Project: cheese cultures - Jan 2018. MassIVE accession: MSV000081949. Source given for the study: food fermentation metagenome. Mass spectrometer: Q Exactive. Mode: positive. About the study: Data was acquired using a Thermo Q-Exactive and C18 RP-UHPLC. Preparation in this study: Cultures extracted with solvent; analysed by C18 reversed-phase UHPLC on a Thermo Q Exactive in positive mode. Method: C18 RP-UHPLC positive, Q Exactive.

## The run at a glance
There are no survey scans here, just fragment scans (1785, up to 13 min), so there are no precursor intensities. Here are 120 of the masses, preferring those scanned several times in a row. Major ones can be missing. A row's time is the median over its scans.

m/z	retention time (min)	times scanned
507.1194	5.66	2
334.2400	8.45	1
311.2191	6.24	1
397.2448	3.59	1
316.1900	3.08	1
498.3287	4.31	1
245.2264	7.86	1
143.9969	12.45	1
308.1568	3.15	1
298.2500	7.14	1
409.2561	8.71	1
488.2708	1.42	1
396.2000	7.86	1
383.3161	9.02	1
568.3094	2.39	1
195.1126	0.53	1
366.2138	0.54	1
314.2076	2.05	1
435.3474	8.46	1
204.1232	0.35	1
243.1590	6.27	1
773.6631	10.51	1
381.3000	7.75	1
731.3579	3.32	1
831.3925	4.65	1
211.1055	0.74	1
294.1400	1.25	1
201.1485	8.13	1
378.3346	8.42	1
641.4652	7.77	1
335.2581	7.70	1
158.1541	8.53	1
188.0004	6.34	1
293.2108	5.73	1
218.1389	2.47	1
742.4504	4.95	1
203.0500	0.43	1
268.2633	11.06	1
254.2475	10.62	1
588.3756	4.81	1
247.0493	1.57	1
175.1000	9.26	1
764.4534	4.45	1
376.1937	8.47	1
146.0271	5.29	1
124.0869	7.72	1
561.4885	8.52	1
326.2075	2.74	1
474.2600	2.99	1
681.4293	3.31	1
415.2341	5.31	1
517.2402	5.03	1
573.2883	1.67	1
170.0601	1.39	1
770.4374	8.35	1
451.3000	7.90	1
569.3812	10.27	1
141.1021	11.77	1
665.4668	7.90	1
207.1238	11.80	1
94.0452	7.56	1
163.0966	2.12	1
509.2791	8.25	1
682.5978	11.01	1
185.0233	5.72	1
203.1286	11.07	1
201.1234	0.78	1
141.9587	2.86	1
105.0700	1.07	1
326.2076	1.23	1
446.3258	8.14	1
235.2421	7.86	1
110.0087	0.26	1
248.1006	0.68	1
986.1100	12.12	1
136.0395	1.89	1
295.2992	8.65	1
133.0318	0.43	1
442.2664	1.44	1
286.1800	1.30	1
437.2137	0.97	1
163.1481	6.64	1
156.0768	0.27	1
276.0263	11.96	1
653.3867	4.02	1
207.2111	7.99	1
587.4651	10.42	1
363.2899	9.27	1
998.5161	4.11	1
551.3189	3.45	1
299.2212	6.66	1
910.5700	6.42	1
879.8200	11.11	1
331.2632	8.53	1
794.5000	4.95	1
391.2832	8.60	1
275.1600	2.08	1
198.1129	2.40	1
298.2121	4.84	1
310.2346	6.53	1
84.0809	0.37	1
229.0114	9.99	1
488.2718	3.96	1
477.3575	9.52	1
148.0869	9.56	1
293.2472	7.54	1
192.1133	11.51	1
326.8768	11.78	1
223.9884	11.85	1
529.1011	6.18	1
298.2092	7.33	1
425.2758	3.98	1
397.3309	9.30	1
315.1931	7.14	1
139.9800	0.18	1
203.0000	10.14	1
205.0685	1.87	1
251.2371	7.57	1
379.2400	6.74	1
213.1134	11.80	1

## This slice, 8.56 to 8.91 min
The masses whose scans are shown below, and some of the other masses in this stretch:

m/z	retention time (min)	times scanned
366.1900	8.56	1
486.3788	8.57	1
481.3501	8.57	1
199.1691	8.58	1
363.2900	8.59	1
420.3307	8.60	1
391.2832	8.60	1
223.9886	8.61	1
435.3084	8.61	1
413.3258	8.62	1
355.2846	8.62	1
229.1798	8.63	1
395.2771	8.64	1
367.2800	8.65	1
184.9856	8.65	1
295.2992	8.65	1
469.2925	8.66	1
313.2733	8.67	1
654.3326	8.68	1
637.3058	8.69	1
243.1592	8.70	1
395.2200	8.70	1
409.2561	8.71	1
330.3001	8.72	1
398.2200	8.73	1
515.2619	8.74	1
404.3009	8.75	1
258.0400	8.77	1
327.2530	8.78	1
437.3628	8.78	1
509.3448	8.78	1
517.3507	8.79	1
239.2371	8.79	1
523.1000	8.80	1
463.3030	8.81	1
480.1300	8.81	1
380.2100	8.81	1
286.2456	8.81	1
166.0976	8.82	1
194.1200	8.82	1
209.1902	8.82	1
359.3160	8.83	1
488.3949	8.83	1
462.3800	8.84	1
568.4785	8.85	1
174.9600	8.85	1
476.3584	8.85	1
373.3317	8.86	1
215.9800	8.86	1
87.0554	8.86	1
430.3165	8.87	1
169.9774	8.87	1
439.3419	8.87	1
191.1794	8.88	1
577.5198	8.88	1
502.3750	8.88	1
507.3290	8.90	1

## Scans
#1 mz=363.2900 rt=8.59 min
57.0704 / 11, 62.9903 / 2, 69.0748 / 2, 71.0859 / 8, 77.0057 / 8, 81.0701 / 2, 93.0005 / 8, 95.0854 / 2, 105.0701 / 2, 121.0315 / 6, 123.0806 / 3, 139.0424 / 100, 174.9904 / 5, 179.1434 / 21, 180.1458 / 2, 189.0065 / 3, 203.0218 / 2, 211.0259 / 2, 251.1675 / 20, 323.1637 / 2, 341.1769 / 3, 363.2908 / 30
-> Small ions: 71.0859 C5H11+, 57.0704 C4H9+.

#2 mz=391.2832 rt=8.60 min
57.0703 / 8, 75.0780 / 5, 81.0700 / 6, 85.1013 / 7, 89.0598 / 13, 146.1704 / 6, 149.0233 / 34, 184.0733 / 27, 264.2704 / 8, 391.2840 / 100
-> Small ions: 89.0598 C4H9O2+, 85.1013 C6H13+, 81.0700 C6H9+, 57.0703 C4H9+. Tentative formulas, best first: C24H39O4+ 0.41.

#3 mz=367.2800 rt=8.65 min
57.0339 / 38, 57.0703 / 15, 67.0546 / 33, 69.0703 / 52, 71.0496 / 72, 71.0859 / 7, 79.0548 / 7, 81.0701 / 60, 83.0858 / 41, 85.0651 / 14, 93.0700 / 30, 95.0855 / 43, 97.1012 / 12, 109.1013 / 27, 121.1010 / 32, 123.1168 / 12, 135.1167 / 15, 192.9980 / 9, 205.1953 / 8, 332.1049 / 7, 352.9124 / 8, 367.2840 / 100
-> Small ions: 135.1167 C10H15+, 123.1168 C9H15+, 121.1010 C9H13+, 109.1013 C8H13+, 97.1012 C7H13+, 95.0855 C7H11+, 93.0700 C7H9+, 85.0651 C5H9O+, 83.0858 C6H11+, 81.0701 C6H9+, 79.0548 C6H7+, 71.0859 C5H11+, 71.0496 C4H7O+, 69.0703 C5H9+, 67.0546 C5H7+, 57.0703 C4H9+, 57.0339 C3H5O+. Tentative formulas, best first: C17H39N2O6+ 0.10.

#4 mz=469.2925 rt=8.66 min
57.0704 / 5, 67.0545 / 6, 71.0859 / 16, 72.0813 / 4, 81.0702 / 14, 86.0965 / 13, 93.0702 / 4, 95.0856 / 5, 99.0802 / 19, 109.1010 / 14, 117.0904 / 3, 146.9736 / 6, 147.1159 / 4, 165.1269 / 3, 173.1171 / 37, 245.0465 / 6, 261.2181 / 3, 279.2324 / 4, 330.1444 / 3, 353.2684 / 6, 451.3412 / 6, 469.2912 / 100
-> Small ions: 109.1010 C8H13+, 95.0856 C7H11+, 93.0702 C7H9+, 86.0965 C5H12N+, 81.0702 C6H9+, 72.0813 C4H10N+, 71.0859 C5H11+, 67.0545 C5H7+, 57.0704 C4H9+.

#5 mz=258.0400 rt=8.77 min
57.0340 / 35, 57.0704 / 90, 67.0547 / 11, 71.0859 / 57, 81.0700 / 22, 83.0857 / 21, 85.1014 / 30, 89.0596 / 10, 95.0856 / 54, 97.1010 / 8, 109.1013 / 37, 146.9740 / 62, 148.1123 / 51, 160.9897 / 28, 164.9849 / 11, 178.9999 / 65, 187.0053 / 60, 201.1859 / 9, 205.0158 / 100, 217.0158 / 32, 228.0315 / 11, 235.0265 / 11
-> Small ions: 57.0704 C4H9+, 57.0340 C3H5O+.

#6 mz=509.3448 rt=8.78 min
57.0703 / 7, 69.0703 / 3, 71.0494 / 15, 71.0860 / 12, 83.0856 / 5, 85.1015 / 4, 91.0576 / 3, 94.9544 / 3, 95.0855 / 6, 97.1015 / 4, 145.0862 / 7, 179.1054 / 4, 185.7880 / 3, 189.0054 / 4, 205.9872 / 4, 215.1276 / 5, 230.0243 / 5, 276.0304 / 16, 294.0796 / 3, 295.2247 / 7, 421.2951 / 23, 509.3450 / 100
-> Small ions: 145.0862 C7H13O3+, 97.1015 C7H13+, 95.0855 C7H11+, 85.1015 C6H13+, 83.0856 C6H11+, 71.0860 C5H11+, 71.0494 C4H7O+, 69.0703 C5H9+, 57.0703 C4H9+.

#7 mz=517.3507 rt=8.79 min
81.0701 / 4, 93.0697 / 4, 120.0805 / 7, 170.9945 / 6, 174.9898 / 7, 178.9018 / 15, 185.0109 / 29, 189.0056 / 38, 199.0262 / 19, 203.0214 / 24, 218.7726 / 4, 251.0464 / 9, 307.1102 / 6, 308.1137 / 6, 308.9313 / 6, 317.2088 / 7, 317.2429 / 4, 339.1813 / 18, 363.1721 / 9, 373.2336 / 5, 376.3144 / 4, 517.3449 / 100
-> Small ions: 120.0805 C8H10N+, 93.0697 C7H9+, 81.0701 C6H9+.

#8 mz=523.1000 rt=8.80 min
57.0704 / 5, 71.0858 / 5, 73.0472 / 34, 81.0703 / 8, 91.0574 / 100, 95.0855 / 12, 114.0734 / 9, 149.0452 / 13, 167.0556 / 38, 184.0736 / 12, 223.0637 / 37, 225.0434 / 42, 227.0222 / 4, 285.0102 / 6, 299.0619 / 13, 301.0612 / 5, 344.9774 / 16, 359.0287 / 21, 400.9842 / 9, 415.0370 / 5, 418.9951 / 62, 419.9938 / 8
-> Reads as siloxane background ion. (p = 0.95)

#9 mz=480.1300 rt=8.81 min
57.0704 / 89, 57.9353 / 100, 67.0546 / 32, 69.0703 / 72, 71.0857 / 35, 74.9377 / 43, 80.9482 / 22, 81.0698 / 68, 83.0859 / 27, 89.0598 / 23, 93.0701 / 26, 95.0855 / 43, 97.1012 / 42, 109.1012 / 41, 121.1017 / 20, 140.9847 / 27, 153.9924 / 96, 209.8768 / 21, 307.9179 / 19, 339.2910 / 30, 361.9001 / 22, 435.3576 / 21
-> Small ions: 121.1017 C9H13+, 109.1012 C8H13+, 97.1012 C7H13+, 95.0855 C7H11+, 93.0701 C7H9+, 89.0598 C4H9O2+, 83.0859 C6H11+, 81.0698 C6H9+, 71.0857 C5H11+, 69.0703 C5H9+, 67.0546 C5H7+, 57.0704 C4H9+.

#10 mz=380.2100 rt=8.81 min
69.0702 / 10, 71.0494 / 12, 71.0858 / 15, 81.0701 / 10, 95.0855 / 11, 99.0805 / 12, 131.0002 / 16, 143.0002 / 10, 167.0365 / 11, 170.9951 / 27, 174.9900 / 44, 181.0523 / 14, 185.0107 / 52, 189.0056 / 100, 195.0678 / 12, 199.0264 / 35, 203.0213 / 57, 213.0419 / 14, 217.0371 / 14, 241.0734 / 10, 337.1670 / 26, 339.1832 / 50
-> Reads as metal adduct ion. (p = 0.87)

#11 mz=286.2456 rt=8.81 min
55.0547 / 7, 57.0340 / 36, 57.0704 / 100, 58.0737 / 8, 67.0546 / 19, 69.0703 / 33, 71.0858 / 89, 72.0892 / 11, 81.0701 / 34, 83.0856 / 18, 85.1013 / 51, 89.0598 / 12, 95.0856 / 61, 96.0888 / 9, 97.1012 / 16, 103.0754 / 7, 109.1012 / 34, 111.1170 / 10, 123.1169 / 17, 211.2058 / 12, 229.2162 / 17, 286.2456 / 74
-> Small ions: 85.1013 C6H13+, 83.0856 C6H11+, 81.0701 C6H9+, 71.0858 C5H11+, 69.0703 C5H9+, 67.0546 C5H7+, 57.0704 C4H9+, 57.0340 C3H5O+, 55.0547 C4H7+.

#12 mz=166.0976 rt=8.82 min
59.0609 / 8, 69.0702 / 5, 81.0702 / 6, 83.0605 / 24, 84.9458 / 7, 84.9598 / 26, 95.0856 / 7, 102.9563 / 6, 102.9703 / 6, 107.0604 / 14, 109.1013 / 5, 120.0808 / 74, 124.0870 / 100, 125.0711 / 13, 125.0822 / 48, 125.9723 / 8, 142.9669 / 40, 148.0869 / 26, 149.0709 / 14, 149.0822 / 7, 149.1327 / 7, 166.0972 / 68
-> C8H12N3O+; most likely C8H11N3O as [M+H]+. No structure assigned. (p = 0.76).
Fragment ions: 59.0609 = C2H7N2+ loss of C6H5NO | 69.0702 = C5H9+ loss of C3H3N3O | 81.0702 = C6H9+ loss of C2H3N3O | 83.0605 = C4H7N2+ loss of C4H5NO | 95.0856 = C7H11+ loss of CHN3O | 107.0604 = C6H7N2+ loss of C2H5NO | 124.0870 = C6H10N3+ loss of C2H2O | 125.0711 = C6H9N2O+ loss of C2H3N | 148.0869 = C8H10N3+ loss of H2O | 149.0709 = C8H9N2O+ loss of NH3 | 166.0972 = C8H12N3O+ precursor

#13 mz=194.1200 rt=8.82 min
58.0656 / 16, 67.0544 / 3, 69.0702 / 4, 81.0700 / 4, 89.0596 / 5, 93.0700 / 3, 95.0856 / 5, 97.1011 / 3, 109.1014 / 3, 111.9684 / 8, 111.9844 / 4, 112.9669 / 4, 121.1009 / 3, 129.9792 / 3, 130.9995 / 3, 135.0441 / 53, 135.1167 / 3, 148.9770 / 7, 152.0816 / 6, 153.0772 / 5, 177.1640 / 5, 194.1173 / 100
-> Small ions: 89.0596 C4H9O2+, 58.0656 C3H8N+.

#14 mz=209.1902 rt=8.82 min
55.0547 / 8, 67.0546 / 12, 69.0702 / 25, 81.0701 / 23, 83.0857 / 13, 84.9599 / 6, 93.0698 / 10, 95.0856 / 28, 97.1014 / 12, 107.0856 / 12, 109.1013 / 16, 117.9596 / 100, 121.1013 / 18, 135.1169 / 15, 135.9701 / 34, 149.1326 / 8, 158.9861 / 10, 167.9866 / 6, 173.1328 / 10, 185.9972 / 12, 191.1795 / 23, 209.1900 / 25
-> Ion formula C14H25O+; adduct and structure open. (p = 1.00).
Fragment ions: 55.0547 = C4H7+ loss of C10H18O | 67.0546 = C5H7+ loss of C9H18O | 69.0702 = C5H9+ loss of C9H16O | 81.0701 = C6H9+ loss of C8H16O | 83.0857 = C6H11+ loss of C8H14O | 93.0698 = C7H9+ loss of C7H16O | 95.0856 = C7H11+ loss of C7H14O | 97.1014 = C7H13+ loss of C7H12O | 107.0856 = C8H11+ loss of C6H14O | 109.1013 = C8H13+ loss of C6H12O | 121.1013 = C9H13+ loss of C5H12O | 135.1169 = C10H15+ loss of C4H10O | 149.1326 = C11H17+ loss of C3H8O | 191.1795 = C14H23+ loss of H2O | 209.1900 = C14H25O+ precursor

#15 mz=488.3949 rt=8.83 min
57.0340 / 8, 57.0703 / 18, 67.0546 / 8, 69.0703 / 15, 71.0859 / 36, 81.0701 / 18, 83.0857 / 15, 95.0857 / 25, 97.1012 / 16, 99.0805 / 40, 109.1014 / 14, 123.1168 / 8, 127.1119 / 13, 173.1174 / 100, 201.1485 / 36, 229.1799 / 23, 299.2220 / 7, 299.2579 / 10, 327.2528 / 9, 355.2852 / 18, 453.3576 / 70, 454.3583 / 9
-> Ion formula probably C27H54NO6+.
Fragment ions: 57.0340 = C3H5O+ | 57.0703 = C4H9+ | 67.0546 = C5H7+ | 69.0703 = C5H9+ | 71.0859 = C5H11+ | 81.0701 = C6H9+ | 83.0857 = C6H11+ | 95.0857 = C7H11+ | 97.1012 = C7H13+ | 99.0805 = C6H11O+ | 109.1014 = C8H13+ | 123.1168 = C9H15+ | 127.1119 = C8H15O+ | 173.1174 = C9H17O3+ | 201.1485 = C11H21O3+ | 229.1799 = C13H25O3+ | 299.2220 = C17H31O4+ loss of C10H23NO2 | 299.2579 = C18H35O3+ loss of C9H19NO3 | 327.2528 = C19H35O4+ loss of C8H19NO2 | 355.2852 = C21H39O4+ loss of C6H15NO2 | 453.3576 = C27H49O5+ loss of H2O + NH3

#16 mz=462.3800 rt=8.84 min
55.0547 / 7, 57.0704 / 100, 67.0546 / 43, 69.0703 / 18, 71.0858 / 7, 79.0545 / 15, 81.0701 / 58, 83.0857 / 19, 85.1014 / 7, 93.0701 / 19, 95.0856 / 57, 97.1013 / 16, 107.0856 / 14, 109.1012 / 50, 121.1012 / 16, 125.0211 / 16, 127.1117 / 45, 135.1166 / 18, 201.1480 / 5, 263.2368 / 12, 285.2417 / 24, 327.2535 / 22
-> Small ions: 135.1166 C10H15+, 127.1117 C8H15O+, 121.1012 C9H13+, 109.1012 C8H13+, 107.0856 C8H11+, 97.1013 C7H13+, 95.0856 C7H11+, 93.0701 C7H9+, 85.1014 C6H13+, 83.0857 C6H11+, 81.0701 C6H9+, 79.0545 C6H7+, 71.0858 C5H11+, 69.0703 C5H9+, 67.0546 C5H7+, 57.0704 C4H9+, 55.0547 C4H7+. Tentative formulas, best first: C25H52NO6+ 0.23.

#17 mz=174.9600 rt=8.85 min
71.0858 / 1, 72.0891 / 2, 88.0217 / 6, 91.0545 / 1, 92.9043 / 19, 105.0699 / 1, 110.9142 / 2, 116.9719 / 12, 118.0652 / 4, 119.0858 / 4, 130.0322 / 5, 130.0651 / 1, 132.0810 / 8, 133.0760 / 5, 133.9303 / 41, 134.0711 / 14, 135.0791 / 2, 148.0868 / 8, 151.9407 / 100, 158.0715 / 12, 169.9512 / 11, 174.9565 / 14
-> No confident match or formula.

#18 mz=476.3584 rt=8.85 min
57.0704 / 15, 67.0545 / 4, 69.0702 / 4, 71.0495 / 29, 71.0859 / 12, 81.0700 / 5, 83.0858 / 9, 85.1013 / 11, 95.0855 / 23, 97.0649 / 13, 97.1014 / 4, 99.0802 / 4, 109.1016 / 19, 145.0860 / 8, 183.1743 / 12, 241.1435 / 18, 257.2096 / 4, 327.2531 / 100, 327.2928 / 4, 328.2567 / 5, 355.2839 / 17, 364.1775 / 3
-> Ion formula probably C25H50NO7+.
Fragment ions: 57.0704 = C4H9+ | 67.0545 = C5H7+ | 69.0702 = C5H9+ | 71.0495 = C4H7O+ | 71.0859 = C5H11+ | 81.0700 = C6H9+ | 83.0858 = C6H11+ | 85.1013 = C6H13+ | 95.0855 = C7H11+ | 97.0649 = C6H9O+ | 109.1016 = C8H13+ | 145.0860 = C7H13O3+ | 183.1743 = C12H23O+ | 241.1435 = C13H21O4+ | 327.2531 = C19H35O4+ loss of C6H15NO3 | 355.2839 = C21H39O4+ loss of C4H11NO3

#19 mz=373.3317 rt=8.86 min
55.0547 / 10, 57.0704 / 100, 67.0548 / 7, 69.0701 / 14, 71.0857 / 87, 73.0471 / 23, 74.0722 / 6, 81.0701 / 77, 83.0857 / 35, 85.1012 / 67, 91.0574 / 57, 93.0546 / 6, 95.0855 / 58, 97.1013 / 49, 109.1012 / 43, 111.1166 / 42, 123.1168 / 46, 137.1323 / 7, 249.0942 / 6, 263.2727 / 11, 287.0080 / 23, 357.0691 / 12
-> Likely the lipid MG 19:0 (C22H44O4, [M+H]+). (p = 0.80).
Fragment ions: 55.0547 = C4H7+ | 57.0704 = C4H9+ | 67.0548 = C5H7+ | 69.0701 = C5H9+ | 71.0857 = C5H11+ | 81.0701 = C6H9+ | 83.0857 = C6H11+ | 85.1012 = C6H13+ | 93.0546 = C3H9O3+ | 95.0855 = C7H11+ | 97.1013 = C7H13+ | 109.1012 = C8H13+ | 111.1166 = C8H15+ | 123.1168 = C9H15+ | 137.1323 = C10H17+ | 263.2727 = C19H35+

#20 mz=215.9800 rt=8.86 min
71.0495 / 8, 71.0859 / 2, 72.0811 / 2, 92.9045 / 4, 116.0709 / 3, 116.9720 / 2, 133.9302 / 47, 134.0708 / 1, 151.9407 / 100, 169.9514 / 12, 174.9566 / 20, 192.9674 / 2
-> Reads as inorganic or metal-containing ion. (p = 0.80)

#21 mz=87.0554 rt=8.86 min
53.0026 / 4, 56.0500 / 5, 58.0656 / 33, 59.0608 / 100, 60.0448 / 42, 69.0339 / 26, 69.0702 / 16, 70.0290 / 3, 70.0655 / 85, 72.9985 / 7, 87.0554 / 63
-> C3H7N2O+; most likely C3H6N2O as [M+H]+. No structure assigned.

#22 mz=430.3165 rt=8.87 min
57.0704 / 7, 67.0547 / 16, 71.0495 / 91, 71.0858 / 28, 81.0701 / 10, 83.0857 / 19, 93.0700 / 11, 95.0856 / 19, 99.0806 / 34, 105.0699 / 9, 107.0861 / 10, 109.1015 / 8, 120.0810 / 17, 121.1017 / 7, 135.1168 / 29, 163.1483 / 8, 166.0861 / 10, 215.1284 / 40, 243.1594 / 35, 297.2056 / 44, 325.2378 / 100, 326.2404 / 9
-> Ion formula probably C23H44NO6+.
Fragment ions: 57.0704 = C4H9+ | 67.0547 = C5H7+ | 71.0495 = C4H7O+ | 71.0858 = C5H11+ | 81.0701 = C6H9+ | 83.0857 = C6H11+ | 93.0700 = C7H9+ | 95.0856 = C7H11+ | 99.0806 = C6H11O+ | 105.0699 = C8H9+ | 107.0861 = C8H11+ | 109.1015 = C8H13+ | 121.1017 = C9H13+ | 135.1168 = C10H15+ | 163.1483 = C12H19+ | 166.0861 = C9H12NO2+ | 215.1284 = C11H19O4+ | 243.1594 = C13H23O4+ loss of C10H21NO2 | 297.2056 = C17H29O4+ loss of C6H15NO2 | 325.2378 = C19H33O4+ loss of C4H11NO2

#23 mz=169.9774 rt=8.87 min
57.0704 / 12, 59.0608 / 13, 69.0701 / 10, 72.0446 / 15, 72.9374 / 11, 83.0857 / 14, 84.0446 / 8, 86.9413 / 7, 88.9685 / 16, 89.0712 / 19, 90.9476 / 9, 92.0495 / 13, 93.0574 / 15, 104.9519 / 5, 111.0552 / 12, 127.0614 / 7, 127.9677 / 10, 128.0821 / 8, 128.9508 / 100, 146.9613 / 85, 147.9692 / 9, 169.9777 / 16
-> Reads as inorganic or metal-containing ion. This scan alone may not settle the call. (p = 0.78)

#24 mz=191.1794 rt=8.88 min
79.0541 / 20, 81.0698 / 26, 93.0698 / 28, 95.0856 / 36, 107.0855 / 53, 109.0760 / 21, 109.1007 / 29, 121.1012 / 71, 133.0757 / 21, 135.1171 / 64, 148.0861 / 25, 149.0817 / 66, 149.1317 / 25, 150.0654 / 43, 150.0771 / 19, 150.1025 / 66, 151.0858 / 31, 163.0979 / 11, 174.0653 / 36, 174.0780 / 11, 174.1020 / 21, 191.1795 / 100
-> Ion formula C14H23+; adduct and structure open.

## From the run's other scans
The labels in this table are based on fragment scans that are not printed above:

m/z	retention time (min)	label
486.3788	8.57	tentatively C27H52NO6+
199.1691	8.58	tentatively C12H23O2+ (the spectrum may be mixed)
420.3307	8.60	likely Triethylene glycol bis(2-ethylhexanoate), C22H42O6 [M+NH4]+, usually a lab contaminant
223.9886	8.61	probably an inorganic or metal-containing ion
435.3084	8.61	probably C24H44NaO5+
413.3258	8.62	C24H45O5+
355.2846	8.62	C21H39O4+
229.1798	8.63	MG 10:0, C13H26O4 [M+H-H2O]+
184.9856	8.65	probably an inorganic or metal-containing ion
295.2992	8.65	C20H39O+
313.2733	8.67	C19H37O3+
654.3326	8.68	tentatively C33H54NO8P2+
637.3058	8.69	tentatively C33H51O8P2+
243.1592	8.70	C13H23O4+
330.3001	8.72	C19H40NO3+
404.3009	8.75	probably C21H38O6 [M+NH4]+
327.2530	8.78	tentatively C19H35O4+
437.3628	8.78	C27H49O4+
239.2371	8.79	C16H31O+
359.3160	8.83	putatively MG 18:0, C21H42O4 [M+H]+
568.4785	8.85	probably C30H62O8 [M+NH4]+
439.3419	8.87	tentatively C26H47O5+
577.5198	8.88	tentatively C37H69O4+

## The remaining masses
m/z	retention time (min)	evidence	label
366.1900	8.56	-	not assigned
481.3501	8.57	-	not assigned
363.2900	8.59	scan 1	not assigned
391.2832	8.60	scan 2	not assigned
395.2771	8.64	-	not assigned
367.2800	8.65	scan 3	not assigned
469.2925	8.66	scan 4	not assigned
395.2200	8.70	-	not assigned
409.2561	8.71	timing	probably [M+Na]+ of the molecule that gives 404.3009 (C21H38O6)
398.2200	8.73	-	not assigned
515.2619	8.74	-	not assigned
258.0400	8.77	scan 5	not assigned
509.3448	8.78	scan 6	not assigned
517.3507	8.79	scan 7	not assigned
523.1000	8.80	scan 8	probably a siloxane background ion
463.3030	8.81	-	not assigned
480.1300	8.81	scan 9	not assigned
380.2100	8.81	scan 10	probably a metal adduct ion
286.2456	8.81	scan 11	not assigned
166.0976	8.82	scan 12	probably C8H11N3O [M+H]+
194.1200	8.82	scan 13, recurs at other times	not assigned (perhaps background, or a peak's tail)
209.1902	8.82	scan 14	C14H25O+
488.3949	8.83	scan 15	tentatively C27H54NO6+
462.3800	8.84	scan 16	not assigned
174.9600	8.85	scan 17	not assigned
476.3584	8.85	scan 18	tentatively C25H50NO7+
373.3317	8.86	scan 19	likely MG 19:0, C22H44O4 [M+H]+
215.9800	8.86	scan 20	probably an inorganic or metal-containing ion
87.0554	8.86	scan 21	probably C3H6N2O [M+H]+
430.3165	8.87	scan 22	tentatively C23H44NO6+
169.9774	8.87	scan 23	probably an inorganic or metal-containing ion
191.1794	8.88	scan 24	probably C14H23+
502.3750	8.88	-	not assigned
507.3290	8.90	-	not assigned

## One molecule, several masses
- At 8.75 min, 2 masses probably come from one molecule, C21H38O6: 404.3009 [M+NH4]+ and 409.2561 [M+Na]+.